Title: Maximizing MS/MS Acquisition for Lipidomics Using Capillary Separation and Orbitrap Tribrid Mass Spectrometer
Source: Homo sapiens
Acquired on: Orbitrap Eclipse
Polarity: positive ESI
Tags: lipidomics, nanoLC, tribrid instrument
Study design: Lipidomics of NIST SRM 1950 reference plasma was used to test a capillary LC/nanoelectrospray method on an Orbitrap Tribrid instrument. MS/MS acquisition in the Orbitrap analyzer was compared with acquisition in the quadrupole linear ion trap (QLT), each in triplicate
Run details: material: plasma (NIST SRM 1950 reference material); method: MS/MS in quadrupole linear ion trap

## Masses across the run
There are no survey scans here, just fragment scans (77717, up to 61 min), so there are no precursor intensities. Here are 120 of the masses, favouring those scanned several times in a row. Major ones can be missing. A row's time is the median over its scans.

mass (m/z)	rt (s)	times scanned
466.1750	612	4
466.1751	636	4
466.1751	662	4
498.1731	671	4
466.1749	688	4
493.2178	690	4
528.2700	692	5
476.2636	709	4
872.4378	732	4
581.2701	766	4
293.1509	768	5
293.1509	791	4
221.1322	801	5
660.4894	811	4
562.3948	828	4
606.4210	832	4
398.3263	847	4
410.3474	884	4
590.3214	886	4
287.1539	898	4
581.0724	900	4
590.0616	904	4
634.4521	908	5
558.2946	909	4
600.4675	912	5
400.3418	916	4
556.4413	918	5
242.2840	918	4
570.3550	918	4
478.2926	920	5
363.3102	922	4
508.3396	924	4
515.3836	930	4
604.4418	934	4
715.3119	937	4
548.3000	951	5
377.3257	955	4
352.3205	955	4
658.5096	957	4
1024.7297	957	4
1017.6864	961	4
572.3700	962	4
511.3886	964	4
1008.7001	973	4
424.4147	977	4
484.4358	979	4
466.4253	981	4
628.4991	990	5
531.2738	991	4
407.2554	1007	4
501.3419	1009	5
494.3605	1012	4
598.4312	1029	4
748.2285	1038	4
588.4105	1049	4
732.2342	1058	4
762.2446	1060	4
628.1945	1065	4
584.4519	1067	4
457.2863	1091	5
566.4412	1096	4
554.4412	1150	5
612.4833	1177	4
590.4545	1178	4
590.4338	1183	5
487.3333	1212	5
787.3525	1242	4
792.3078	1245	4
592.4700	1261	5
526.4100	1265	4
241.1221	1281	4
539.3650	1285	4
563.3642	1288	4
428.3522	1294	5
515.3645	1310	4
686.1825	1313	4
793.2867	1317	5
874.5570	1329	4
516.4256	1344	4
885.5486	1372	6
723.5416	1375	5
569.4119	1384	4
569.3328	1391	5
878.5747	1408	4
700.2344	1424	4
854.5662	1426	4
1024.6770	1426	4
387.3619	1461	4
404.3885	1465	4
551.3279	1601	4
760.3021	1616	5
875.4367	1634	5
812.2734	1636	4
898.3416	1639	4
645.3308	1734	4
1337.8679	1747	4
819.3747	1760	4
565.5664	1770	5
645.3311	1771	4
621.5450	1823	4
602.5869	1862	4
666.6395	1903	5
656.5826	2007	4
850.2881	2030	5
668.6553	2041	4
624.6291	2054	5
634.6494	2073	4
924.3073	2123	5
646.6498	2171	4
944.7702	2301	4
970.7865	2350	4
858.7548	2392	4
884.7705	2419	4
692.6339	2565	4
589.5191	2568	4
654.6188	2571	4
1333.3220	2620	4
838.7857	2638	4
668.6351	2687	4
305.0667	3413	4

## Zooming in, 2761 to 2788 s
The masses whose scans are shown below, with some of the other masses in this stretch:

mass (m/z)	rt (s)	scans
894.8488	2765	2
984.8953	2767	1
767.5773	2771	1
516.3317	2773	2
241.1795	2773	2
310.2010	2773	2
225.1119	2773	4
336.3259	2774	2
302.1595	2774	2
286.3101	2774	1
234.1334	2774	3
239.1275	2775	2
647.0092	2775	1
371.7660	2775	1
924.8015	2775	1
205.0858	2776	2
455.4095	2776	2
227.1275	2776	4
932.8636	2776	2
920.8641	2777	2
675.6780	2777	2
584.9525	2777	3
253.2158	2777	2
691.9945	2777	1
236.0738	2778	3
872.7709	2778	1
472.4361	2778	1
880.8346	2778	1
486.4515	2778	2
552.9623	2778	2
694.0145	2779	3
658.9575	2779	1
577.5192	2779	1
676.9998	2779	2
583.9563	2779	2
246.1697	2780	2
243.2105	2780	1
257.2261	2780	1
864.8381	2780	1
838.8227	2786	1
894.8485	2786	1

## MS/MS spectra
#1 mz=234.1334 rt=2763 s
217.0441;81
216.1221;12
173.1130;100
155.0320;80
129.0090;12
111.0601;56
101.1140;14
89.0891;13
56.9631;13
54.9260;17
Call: Ion formula probably C10H20NO5+. Much of the strong signal is not assigned to this ion.

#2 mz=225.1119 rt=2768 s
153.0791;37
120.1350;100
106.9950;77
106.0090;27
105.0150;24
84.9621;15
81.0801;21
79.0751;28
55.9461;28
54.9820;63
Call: Composition C12H17O4+; not identified further. A better scan would help confirm this. Much of the strong signal is not assigned to this ion.

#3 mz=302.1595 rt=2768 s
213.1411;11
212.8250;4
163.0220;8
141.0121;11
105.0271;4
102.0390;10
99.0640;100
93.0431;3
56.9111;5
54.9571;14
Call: Composition C14H24NO6+; not identified further. A better scan would help confirm this.

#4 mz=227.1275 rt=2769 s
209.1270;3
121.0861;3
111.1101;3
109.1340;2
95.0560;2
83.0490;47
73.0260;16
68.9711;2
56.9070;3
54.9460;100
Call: Composition C12H19O4+; not identified further. A better scan would help confirm this. Much of the strong signal is not assigned to this ion.

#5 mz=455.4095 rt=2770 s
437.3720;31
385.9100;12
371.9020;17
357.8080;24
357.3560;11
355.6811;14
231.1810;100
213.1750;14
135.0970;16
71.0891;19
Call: Ion formula probably C28H55O4+. This ion alone may not settle the call. Much of the strong signal is not assigned to this ion.

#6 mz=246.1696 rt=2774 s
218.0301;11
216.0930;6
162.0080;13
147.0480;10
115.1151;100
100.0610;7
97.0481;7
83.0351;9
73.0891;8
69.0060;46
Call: Ion formula probably C12H24NO4+. Much of the strong signal is not assigned to this ion.

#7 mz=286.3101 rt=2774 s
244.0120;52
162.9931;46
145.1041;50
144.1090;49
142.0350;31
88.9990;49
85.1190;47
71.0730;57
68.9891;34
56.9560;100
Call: No confident match or formula.

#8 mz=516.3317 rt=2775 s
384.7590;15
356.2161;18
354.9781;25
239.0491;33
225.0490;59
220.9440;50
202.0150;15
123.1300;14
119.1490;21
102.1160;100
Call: Ion formula probably C30H46NO6+. Much of the strong signal is not assigned to this ion.

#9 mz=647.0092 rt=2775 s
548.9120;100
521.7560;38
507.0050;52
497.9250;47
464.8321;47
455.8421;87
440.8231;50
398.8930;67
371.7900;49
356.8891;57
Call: Reads as inorganic or metal-containing ion. (p = 0.65)

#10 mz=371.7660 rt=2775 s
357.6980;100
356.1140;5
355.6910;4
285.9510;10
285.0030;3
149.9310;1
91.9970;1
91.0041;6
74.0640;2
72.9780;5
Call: Reads as inorganic or metal-containing ion. (p = 0.65)

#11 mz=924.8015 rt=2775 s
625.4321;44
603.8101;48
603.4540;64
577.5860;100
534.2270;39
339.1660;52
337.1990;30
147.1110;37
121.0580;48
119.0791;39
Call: Ion formula probably C59H106NO6+. Much of the strong signal is not assigned to this ion.

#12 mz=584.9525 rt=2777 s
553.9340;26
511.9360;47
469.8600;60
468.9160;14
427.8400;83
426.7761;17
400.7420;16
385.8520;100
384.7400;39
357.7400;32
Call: Reads as inorganic or metal-containing ion. (p = 0.65)

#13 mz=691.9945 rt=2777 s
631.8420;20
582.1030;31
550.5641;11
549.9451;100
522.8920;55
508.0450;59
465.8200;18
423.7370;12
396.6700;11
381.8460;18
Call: Reads as inorganic or metal-containing ion. (p = 0.65)

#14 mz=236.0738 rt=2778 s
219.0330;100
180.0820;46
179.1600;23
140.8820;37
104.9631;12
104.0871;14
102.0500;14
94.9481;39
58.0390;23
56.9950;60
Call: Ion formula probably C12H14NO2S+.

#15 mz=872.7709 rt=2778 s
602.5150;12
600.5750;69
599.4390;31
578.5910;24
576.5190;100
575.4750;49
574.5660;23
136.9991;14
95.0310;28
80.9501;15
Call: Composition C55H102NO6+; not identified further.

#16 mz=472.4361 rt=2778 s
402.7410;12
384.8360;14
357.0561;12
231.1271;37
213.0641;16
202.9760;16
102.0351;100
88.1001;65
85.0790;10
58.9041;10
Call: Ion formula probably C28H58NO4+. A better scan would help confirm this.

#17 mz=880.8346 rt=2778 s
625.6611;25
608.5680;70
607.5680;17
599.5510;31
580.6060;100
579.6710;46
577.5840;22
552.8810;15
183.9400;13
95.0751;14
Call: Ion formula probably C55H110NO6+.

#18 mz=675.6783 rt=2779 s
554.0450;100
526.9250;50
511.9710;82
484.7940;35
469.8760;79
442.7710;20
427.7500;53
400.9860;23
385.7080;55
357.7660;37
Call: Reads as inorganic or metal-containing ion. (p = 0.65)

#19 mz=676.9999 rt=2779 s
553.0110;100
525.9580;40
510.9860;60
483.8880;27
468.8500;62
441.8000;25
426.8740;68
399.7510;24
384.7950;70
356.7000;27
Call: Reads as inorganic or metal-containing ion. (p = 0.65)

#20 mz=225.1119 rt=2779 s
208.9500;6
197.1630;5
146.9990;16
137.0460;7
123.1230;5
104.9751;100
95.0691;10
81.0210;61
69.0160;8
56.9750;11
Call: Composition C12H17O4+; not identified further. A better scan would help confirm this.

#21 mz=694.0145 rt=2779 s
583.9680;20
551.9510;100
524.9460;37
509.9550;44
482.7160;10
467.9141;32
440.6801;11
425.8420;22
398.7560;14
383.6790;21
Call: Reads as inorganic or metal-containing ion. (p = 0.65)

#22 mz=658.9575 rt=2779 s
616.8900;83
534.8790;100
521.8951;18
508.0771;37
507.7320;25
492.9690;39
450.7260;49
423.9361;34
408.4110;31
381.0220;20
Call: Reads as inorganic or metal-containing ion. (p = 0.65)

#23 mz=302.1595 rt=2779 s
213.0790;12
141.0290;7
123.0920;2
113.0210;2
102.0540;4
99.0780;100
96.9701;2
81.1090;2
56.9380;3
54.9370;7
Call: Composition C14H24NO6+; not identified further. A better scan would help confirm this. Much of the strong signal is not assigned to this ion.

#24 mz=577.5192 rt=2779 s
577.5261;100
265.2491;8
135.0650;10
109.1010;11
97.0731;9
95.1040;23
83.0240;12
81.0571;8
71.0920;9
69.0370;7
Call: No annotation.

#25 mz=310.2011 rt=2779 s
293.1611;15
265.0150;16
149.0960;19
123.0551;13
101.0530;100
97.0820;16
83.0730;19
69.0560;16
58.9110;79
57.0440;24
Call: Ion formula probably C17H28NO4+. Much of the strong signal is not assigned to this ion.

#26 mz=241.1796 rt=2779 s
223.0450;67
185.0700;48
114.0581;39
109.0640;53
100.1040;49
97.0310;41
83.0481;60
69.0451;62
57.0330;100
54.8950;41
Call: Ion formula probably C14H25O3+. Much of the strong signal is not assigned to this ion.

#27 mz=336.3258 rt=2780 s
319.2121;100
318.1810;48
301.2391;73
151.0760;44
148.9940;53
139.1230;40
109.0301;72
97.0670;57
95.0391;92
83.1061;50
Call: Unassigned.

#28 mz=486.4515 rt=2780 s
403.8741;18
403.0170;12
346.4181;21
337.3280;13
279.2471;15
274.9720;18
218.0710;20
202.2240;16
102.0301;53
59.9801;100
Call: Ion formula probably C29H60NO4+. A better scan would help confirm this. Much of the strong signal is not assigned to this ion.

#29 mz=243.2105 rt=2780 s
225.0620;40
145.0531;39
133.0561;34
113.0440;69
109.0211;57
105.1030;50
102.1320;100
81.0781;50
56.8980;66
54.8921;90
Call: Unassigned.

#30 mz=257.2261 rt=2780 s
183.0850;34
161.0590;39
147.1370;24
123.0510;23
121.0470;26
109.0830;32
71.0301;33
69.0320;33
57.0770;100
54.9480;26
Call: Unknown.

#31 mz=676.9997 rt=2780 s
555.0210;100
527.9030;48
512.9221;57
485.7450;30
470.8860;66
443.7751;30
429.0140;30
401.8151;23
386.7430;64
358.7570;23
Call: Reads as inorganic or metal-containing ion. (p = 0.65)

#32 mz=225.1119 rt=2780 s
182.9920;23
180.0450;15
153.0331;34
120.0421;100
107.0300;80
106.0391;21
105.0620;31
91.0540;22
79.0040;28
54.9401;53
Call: Composition C12H17O4+; not identified further. A better scan would help confirm this. Much of the strong signal is not assigned to this ion.

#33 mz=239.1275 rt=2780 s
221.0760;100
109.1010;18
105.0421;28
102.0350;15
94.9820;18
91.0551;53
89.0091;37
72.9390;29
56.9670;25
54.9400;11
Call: No confident match or formula.

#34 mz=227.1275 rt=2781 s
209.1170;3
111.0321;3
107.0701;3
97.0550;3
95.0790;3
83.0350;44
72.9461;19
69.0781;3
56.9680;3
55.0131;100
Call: Ion formula probably C12H19O4+. A better scan would help confirm this. Much of the strong signal is not assigned to this ion.

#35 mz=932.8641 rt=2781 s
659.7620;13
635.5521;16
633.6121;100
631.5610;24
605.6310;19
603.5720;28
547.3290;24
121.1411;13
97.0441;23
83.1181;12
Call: Ion formula probably C59H114NO6+.

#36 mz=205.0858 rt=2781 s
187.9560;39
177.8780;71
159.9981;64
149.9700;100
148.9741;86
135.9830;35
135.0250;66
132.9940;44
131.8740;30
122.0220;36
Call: Unknown.

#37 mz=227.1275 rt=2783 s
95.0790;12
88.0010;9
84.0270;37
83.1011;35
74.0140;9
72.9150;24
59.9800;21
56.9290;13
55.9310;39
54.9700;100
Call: Composition C12H19O4+; not identified further. A better scan would help confirm this. Much of the strong signal is not assigned to this ion.

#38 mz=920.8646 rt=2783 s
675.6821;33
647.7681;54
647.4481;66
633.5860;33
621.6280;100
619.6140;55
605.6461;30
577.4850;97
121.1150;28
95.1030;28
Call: Composition C58H114NO6+; not identified further.

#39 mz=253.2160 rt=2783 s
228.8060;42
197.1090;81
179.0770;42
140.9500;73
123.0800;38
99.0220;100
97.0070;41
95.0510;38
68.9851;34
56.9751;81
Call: Ion formula probably C16H29O2+. Much of the strong signal is not assigned to this ion.

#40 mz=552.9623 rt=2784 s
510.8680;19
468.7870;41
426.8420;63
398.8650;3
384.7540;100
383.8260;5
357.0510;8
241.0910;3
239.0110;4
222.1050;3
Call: Reads as inorganic or metal-containing ion. (p = 0.65)

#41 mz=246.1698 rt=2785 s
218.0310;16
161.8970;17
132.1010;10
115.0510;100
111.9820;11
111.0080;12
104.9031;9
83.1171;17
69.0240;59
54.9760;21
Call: Ion formula probably C12H24NO4+. Much of the strong signal is not assigned to this ion.

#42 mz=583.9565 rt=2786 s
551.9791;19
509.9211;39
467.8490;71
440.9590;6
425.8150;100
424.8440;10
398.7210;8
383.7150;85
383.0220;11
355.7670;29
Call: Reads as inorganic or metal-containing ion. (p = 0.65)

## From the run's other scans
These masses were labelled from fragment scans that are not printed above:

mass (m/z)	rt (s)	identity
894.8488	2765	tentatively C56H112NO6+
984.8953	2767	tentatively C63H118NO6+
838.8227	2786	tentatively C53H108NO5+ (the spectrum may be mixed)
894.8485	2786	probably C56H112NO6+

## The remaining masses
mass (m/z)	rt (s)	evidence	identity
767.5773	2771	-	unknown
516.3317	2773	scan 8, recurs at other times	tentatively C30H46NO6+ (the spectrum may be mixed) (perhaps background, or a peak's tail)
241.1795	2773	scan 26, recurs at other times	tentatively C14H25O3+ (the spectrum may be mixed) (perhaps background, or a peak's tail)
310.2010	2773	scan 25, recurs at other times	tentatively C17H28NO4+ (the spectrum may be mixed) (perhaps background, or a peak's tail)
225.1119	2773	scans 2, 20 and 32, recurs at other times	probably C12H17O4+ (the spectrum may be mixed) (perhaps background, or a peak's tail)
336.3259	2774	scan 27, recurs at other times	unknown (perhaps background, or a peak's tail)
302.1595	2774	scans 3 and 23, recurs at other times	probably C14H24NO6+ (perhaps background, or a peak's tail)
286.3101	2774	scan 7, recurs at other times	unknown (perhaps background, or a peak's tail)
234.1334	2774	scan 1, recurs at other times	tentatively C10H20NO5+ (the spectrum may be mixed) (perhaps background, or a peak's tail)
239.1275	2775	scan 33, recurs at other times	unknown (perhaps background, or a peak's tail)
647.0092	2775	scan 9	probably an inorganic or metal-containing ion
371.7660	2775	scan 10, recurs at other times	probably an inorganic or metal-containing ion (perhaps background, or a peak's tail)
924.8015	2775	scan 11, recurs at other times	tentatively C59H106NO6+ (the spectrum may be mixed) (perhaps background, or a peak's tail)
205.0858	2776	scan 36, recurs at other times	unknown (perhaps background, or a peak's tail)
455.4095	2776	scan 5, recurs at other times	tentatively C28H55O4+ (the spectrum may be mixed) (perhaps background, or a peak's tail)
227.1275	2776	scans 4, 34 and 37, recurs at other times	probably C12H19O4+ (the spectrum may be mixed) (perhaps background, or a peak's tail)
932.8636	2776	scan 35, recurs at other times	tentatively C59H114NO6+ (perhaps background, or a peak's tail)
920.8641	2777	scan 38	probably C58H114NO6+
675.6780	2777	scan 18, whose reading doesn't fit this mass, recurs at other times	unknown (perhaps background, or a peak's tail)
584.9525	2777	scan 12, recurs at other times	probably an inorganic or metal-containing ion (perhaps background, or a peak's tail)
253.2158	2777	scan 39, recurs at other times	tentatively C16H29O2+ (the spectrum may be mixed) (perhaps background, or a peak's tail)
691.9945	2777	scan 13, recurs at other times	probably an inorganic or metal-containing ion (perhaps background, or a peak's tail)
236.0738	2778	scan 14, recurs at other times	tentatively C12H14NO2S+ (perhaps background, or a peak's tail)
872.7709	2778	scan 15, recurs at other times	probably C55H102NO6+ (perhaps background, or a peak's tail)
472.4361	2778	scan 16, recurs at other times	tentatively C28H58NO4+ (perhaps background, or a peak's tail)
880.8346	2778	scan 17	tentatively C55H110NO6+
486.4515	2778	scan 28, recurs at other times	tentatively C29H60NO4+ (the spectrum may be mixed) (perhaps background, or a peak's tail)
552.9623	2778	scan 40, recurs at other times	probably an inorganic or metal-containing ion (perhaps background, or a peak's tail)
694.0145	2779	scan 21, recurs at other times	probably an inorganic or metal-containing ion (perhaps background, or a peak's tail)
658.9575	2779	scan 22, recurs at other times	probably an inorganic or metal-containing ion (perhaps background, or a peak's tail)
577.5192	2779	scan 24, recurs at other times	unknown (perhaps background, or a peak's tail)
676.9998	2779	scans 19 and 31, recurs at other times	probably an inorganic or metal-containing ion (perhaps background, or a peak's tail)
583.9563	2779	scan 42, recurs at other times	probably an inorganic or metal-containing ion (perhaps background, or a peak's tail)
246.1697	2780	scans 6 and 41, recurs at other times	tentatively C12H24NO4+ (the spectrum may be mixed) (perhaps background, or a peak's tail)
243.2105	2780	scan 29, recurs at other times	unknown (perhaps background, or a peak's tail)
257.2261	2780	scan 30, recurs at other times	unknown (perhaps background, or a peak's tail)
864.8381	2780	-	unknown